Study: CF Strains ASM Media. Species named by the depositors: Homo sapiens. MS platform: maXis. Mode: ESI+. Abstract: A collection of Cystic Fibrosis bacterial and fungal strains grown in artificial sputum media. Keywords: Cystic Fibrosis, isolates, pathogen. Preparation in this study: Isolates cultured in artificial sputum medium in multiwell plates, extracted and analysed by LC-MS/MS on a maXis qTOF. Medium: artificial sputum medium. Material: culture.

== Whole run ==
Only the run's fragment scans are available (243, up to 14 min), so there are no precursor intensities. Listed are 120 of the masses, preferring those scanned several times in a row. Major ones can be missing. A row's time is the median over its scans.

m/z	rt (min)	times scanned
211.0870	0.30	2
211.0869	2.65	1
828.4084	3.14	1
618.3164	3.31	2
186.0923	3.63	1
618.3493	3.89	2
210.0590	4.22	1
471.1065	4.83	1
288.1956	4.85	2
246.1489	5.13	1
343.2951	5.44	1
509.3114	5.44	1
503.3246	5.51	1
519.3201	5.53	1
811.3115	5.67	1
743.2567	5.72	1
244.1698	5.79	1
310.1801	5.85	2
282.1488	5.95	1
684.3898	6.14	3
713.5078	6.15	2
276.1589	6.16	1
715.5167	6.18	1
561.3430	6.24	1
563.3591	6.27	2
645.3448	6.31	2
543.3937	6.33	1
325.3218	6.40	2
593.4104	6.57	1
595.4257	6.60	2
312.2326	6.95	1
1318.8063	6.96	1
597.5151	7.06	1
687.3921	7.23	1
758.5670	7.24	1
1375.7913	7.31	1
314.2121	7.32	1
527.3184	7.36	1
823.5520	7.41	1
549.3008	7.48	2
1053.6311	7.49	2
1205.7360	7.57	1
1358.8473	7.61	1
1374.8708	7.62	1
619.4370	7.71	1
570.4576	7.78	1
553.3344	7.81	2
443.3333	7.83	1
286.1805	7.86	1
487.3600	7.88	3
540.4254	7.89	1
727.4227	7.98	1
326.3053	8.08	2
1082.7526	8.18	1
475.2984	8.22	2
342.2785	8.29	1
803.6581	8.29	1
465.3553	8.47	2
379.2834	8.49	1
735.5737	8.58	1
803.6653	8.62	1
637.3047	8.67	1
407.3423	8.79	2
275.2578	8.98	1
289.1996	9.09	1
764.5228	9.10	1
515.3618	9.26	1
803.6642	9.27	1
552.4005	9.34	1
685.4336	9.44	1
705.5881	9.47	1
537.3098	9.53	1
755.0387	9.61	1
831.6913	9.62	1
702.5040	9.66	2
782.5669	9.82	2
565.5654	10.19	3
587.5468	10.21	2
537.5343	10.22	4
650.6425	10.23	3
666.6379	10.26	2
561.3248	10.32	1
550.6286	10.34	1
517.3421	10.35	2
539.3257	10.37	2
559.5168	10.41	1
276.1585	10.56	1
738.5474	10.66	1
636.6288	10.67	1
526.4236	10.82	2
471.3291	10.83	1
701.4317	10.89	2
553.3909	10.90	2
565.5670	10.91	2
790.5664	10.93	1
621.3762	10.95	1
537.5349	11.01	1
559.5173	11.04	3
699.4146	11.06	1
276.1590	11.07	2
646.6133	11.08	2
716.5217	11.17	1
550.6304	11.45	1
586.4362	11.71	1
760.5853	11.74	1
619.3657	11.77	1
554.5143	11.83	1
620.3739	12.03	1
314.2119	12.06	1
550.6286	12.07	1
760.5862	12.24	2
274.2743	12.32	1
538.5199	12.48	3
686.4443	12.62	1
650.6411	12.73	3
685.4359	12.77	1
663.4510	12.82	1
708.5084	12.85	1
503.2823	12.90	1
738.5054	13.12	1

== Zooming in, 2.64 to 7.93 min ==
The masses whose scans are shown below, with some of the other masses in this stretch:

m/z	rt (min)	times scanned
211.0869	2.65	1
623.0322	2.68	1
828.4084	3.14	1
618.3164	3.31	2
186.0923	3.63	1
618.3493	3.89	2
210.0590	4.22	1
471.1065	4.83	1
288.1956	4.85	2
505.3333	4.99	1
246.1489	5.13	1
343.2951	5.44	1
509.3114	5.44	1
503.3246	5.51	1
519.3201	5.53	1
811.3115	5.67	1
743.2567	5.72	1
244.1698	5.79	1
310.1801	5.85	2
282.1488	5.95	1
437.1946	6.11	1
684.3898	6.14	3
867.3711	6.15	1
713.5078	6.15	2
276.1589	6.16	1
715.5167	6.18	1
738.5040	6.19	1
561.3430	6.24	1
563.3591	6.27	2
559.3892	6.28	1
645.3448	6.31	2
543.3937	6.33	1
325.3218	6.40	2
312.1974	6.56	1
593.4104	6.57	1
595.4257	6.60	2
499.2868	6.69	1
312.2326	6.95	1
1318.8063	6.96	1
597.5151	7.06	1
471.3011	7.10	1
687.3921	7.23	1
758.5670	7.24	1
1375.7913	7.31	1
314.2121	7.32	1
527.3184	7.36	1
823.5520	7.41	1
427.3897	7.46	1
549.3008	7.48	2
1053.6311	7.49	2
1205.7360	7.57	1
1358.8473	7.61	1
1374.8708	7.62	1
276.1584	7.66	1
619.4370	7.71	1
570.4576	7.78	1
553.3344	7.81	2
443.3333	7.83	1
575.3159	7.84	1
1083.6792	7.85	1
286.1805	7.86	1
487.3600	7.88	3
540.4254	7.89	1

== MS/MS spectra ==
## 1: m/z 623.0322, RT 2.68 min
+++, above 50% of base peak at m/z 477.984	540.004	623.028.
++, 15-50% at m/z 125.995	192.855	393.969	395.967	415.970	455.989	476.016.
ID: No annotation.

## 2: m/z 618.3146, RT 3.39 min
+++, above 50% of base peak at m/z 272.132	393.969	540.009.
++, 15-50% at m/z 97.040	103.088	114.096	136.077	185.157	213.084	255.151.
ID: Fragments with one fitting formula: 103.088 C4H11N2O+, 97.040 C4H5N2O+.

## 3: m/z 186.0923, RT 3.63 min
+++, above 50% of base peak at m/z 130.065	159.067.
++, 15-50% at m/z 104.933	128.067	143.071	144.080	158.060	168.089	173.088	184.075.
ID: Ion formula probably C12H12NO+.

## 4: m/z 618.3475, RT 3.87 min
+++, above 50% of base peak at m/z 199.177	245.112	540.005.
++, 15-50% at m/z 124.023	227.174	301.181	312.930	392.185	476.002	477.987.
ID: Ion formula probably C26H48N7O10+. The call may need more than this one scan. Some main peaks are unassigned, so the spectrum may be mixed.

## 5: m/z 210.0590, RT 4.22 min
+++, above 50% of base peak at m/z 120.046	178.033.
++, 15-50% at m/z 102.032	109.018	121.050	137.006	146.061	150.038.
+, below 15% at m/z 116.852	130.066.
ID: Precursor loses CH4O to 178.033, C2H4O2 to 150.038. Fragments with one fitting formula: 130.066 C9H8N+.

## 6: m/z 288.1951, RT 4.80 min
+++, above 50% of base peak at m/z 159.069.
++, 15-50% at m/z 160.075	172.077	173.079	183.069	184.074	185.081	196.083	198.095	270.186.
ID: Ion formula probably C18H26NO2+. (p = 0.87).
Peak assignments: 270.186 = C18H24NO+ (loss of H2O) | 172.077 = C11H10NO+ | 160.075 = C10H10NO+

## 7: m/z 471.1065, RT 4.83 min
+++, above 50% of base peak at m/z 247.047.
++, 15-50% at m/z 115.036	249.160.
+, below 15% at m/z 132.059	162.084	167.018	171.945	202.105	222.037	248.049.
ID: Likely formula C13H8N2O2 ([2M+Na]+, ion C26H16N4NaO4+). Another ion of the same compound would help confirm this. (p = 0.81)

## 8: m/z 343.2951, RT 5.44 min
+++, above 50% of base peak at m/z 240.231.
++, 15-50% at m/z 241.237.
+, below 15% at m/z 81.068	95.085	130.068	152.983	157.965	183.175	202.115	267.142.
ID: Composition C19H39N2O3+; not identified further. (p = 0.97). Class: Carboxylic acids and derivatives. This scan alone may not settle the call.
Peak assignments: 240.231 = C15H30NO+ | 183.175 = C12H23O+ | 95.085 = C7H11+

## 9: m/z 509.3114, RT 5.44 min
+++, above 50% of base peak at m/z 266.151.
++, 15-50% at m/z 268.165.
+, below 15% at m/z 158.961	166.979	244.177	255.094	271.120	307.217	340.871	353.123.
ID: Ion formula probably C32H42N2NaO2+. This scan alone may not settle the call. (p = 0.73).
Peak assignments: 353.123 = C21H18N2NaO2+ | 307.217 = C21H27N2+ | 271.120 = C17H16N2Na+ | 268.165 = C16H23NNaO+ | 266.151 = C16H21NNaO+ | 255.094 = C18H11N2+

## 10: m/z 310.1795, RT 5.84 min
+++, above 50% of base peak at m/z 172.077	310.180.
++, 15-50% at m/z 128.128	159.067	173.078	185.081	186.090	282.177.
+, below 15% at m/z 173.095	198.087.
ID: Ion formula probably C20H24NO2+.

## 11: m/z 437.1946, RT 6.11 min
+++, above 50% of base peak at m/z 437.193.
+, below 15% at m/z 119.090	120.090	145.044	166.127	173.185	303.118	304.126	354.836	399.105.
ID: Ion formula probably C24H30NaO6+.

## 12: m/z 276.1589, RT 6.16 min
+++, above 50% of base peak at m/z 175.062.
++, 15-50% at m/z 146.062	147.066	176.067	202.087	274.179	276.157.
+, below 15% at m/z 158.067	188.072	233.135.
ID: Likely formula C16H21NO3 ([M+H]+, ion C16H22NO3+). Some main peaks are unassigned, so the spectrum may be mixed.

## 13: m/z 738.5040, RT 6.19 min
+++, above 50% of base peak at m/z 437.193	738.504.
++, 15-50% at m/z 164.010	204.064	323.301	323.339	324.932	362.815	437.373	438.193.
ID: A weak lead: PE 34:2, C39H74NO8P, [M+Na]+.

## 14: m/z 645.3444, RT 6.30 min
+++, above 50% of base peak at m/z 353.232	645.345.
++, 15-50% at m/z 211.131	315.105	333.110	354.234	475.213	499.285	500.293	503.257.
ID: Ion formula probably C30H54NaO13+. (p = 0.57).
Peak assignments: 645.345 = C30H54NaO13+ precursor | 499.285 = C24H44NaO9+ | 211.131 = C10H20NaO3+
Chance of each structure for C30H54O13 [M+Na]+: CCCCCCCC(CC(=O)O)OC(=O)CC(CCCCC)OC1OC(C)C(O)C(O)C1OC1OC(C)C(O)C(O)C1O 11% | CCCCCCC(CC(=O)O)OC(=O)CC(CCCCCC)OC1OC(C)C(O)C(O)C1OC1OC(C)C(O)C(O)C1O 7% | CCCCCCCC(CC(=O)OC(CCCCC)CC(=O)O)OC1OC(C)C(O)C(O)C1OC1OC(C)C(O)C(O)C1O 4% | not listed 78%

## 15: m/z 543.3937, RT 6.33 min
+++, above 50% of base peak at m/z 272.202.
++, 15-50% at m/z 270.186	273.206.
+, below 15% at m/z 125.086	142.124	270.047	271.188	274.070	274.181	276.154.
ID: Ion formula probably C36H51N2O2+. (p = 0.76).
Peak assignments: 274.181 = C17H24NO2+ | 272.202 = C18H26NO+ | 270.186 = C18H24NO+ | 142.124 = C8H16NO+

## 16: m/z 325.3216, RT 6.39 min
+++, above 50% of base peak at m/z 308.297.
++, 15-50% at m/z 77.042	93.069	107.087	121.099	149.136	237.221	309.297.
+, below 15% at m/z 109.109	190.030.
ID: Likely formula C20H40N2O ([M+H]+, ion C20H41N2O+). Some main peaks are unassigned, so the spectrum may be mixed.

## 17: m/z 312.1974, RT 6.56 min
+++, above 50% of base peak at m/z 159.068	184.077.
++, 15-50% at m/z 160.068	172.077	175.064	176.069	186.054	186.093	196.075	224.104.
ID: Unknown.

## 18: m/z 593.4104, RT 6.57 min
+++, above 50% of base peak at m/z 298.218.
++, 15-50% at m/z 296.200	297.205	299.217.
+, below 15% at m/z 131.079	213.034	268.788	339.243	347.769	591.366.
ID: Ion formula probably C38H54N2NaO2+. Another ion of the same compound would help confirm this. (p = 0.59).
Peak assignments: 298.218 = C20H28NO+

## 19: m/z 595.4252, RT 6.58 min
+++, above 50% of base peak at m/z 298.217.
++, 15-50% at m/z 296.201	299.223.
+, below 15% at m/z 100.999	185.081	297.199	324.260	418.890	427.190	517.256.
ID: Ion formula probably C40H55N2O2+. (p = 0.81).
Peak assignments: 298.217 = C20H28NO+ | 297.199 = C19H25N2O+ | 296.201 = C20H26NO+

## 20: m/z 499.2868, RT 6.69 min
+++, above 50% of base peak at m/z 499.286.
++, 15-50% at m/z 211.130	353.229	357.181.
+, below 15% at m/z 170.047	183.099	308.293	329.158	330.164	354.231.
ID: Tentatively CCCCCCCC(CC(=O)O)OC(=O)CC(CCCCC)OC1OC(C)C(O)C(O)C1O or a related isomer (C24H44O9, [M+Na]+). This scan alone may not settle the call. (p = 0.52).
Peak assignments: 499.286 = C24H44NaO9+ precursor | 353.229 = C18H34NaO5+ | 211.130 = C10H20NaO3+ | 183.099 = C8H16NaO3+
Chance of each structure for C24H44O9 [M+Na]+: CCCCCCCC(CC(=O)O)OC(=O)CC(CCCCC)OC1OC(C)C(O)C(O)C1O 13% | CCCCCCCC(CC(=O)OC(CCCCC)CC(=O)O)OC1OC(C)C(O)C(O)C1O (in silico) 4% | not listed 83%

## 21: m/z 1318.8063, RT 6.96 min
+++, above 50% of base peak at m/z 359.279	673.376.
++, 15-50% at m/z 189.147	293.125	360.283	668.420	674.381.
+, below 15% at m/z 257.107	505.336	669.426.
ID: Ion formula probably C64H120NO26+. Another ion of the same compound would help confirm this. (p = 0.73).
Peak assignments: 359.279 = C20H39O5+ | 293.125 = C12H21O8+ | 189.147 = C10H21O3+

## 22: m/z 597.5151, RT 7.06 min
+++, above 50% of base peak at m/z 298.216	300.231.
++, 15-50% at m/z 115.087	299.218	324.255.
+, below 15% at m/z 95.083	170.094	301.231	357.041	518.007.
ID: Fragments with one fitting formula: 115.087 C5H11N2O+.

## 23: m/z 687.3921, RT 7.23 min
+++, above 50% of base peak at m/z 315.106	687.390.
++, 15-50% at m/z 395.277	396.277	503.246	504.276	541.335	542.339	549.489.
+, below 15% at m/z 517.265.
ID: Ion formula probably C33H60NaO13+. This scan alone may not settle the call. (p = 0.82).
Peak assignments: 687.390 = C33H60NaO13+ precursor | 541.335 = C27H50NaO9+

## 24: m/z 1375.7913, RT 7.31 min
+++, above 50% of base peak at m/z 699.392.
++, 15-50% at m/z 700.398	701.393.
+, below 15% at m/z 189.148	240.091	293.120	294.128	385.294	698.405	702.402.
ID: Composition C68H120NaO26+; not identified further. Another ion of the same compound would help confirm this. Some main peaks are unassigned, so the spectrum may be mixed.

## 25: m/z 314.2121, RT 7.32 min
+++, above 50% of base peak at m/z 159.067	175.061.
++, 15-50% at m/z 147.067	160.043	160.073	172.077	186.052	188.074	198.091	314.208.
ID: Composition C20H28NO2+; not identified further.

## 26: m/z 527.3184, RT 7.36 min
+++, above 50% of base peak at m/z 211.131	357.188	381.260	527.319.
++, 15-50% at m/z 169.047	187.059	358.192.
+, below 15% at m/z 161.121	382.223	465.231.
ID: Precursor loses C6H10O4 to 381.260.

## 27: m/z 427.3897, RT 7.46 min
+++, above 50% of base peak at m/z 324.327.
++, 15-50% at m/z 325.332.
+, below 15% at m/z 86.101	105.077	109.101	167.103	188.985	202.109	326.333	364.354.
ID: Tentatively carboxymethyl-dimethyl-[3-(octadecanoylamino)propyl]azanium, CCCCCCCCCCCCCCCCCC(=O)NCCC[N+](C)(C)CC(=O)[O-] or a related isomer (C25H50N2O3, [M+H]+). (p = 0.62).
Peak assignments: 324.327 = C21H42NO+ | 109.101 = C8H13+

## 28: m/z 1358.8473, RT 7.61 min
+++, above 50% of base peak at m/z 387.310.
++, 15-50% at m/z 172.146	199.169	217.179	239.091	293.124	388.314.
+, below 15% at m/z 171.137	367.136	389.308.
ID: Ion formula probably C68H125O26+. What was isolated is the M+1 isotope of that ion. (p = 0.68)

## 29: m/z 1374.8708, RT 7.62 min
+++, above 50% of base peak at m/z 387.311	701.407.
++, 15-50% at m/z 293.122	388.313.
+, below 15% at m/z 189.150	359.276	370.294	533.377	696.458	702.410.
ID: Ion formula probably C68H128NO26+. Another ion of the same compound would help confirm this. (p = 0.71).
Peak assignments: 387.311 = C22H43O5+ | 370.294 = C21H40NO4+ | 359.276 = C27H35+ | 293.122 = C12H21O8+ | 189.150 = C10H21O3+

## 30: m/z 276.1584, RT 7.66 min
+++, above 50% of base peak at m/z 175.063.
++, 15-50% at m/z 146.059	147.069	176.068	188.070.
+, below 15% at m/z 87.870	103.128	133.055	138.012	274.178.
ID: Likely formula C16H21NO3 ([M+H]+, ion C16H22NO3+).

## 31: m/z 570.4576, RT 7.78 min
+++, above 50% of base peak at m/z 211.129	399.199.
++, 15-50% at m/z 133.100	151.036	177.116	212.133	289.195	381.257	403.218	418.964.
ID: Ion formula probably C29H64NO9+. The call may need more than this one scan. Some main peaks are unassigned, so the spectrum may be mixed.

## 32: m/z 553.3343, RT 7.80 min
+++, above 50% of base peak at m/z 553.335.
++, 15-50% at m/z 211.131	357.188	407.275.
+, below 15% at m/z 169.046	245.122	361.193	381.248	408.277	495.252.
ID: Likely formula C28H50O9 ([M+Na]+, ion C28H50NaO9+). This scan alone may not settle the call. (p = 0.92).
Peak assignments: 553.335 = C28H50NaO9+ precursor | 407.275 = C22H40NaO5+ | 381.248 = C18H37O8+ | 211.131 = C10H20NaO3+
Chance of each structure for C28H50O9 [M+Na]+: CCCCCCC=CCC(CC(=O)OC(CCCCCCC)CC(=O)O)OC1OC(C)C(O)C(O)C1O 11% | CCCCCCCC=CC(CC(=O)O)OC(=O)CC(CCCCCCC)OC1OC(C)C(O)C(O)C1O (in silico) 10% | not listed 79%

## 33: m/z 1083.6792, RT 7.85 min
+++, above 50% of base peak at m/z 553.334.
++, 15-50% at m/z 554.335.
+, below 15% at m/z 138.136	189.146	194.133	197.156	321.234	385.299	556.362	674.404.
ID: Elutes with scan 32, and the two masses fit one molecule, C28H50O9, as [M+Na]+ there and [2M+Na]+ here. That would make the ion C56H100NaO18+.

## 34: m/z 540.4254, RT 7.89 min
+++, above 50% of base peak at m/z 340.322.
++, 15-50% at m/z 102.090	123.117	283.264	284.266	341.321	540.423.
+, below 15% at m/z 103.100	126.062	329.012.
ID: Ion formula probably C31H58NO6+. (p = 0.81).
Peak assignments: 540.423 = C31H58NO6+ precursor | 340.322 = C21H42NO2+ | 283.264 = C18H35O2+ | 123.117 = C9H15+

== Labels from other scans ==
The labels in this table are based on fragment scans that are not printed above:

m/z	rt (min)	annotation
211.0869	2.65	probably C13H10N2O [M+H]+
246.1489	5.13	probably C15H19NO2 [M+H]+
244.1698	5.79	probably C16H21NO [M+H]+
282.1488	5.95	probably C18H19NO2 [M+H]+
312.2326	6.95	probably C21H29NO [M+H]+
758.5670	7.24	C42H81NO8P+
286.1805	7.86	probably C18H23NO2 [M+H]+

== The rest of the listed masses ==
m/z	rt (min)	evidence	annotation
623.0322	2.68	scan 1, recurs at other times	not assigned (perhaps background, or a peak's tail)
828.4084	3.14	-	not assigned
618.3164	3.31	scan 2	not assigned
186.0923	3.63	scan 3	tentatively C12H12NO+
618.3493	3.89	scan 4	tentatively C26H48N7O10+ (the spectrum may be mixed)
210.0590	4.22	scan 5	not assigned
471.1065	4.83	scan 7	probably C13H8N2O2 [2M+Na]+
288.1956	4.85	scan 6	tentatively C18H26NO2+
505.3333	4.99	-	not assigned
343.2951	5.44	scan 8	probably C19H39N2O3+
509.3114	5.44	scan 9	tentatively C32H42N2NaO2+
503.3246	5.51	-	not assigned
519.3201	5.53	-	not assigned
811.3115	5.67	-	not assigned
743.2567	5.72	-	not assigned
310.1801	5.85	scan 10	tentatively C20H24NO2+
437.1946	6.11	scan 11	tentatively C24H30NaO6+
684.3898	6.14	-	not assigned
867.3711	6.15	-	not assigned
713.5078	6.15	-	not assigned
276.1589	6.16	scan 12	probably C16H21NO3 [M+H]+ (the spectrum may be mixed)
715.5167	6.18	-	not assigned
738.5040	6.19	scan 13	tentatively PE 34:2, C39H74NO8P [M+Na]+
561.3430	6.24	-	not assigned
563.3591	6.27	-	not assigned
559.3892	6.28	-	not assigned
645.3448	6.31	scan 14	tentatively C30H54NaO13+
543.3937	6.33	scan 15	tentatively C36H51N2O2+
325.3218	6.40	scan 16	probably C20H40N2O [M+H]+ (the spectrum may be mixed)
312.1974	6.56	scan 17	not assigned
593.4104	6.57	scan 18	tentatively C38H54N2NaO2+
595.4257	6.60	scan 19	tentatively C40H55N2O2+
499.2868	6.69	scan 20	tentatively CCCCCCCC(CC(=O)O)OC(=O)CC(CCCCC)OC1OC(C)C(O)C(O)C1O or an isomer, C24H44O9 [M+Na]+
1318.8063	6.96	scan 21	tentatively C64H120NO26+
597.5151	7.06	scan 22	not assigned
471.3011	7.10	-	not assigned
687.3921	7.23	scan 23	tentatively C33H60NaO13+
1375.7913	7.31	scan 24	probably C68H120NaO26+ (the spectrum may be mixed)
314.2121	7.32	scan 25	probably C20H28NO2+
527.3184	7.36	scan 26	not assigned
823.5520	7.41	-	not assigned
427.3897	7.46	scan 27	tentatively carboxymethyl-dimethyl-[3-(octadecanoylamino)propyl]azanium or an isomer, C25H50N2O3 [M+H]+, usually a lab contaminant
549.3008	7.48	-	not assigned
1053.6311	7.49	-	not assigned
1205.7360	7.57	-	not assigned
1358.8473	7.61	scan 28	perhaps an isotope peak of C68H125O26+
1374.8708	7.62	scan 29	tentatively C68H128NO26+
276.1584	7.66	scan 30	probably C16H21NO3 [M+H]+
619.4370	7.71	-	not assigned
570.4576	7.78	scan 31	tentatively C29H64NO9+ (the spectrum may be mixed)
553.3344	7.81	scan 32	probably C28H50O9 [M+Na]+
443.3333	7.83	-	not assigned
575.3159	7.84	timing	probably [M+2Na-H]+ of the molecule that gives 553.3344 (C28H50O9)
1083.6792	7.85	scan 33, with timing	probably [2M+Na]+ of the molecule that gives 553.3344 (C28H50O9)
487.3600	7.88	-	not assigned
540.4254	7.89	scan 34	tentatively C31H58NO6+

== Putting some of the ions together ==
- At 7.81 min, 3 masses probably come from one molecule, C28H50O9: 553.3344 [M+Na]+, 575.3159 [M+2Na-H]+ and 1083.6792 [2M+Na]+.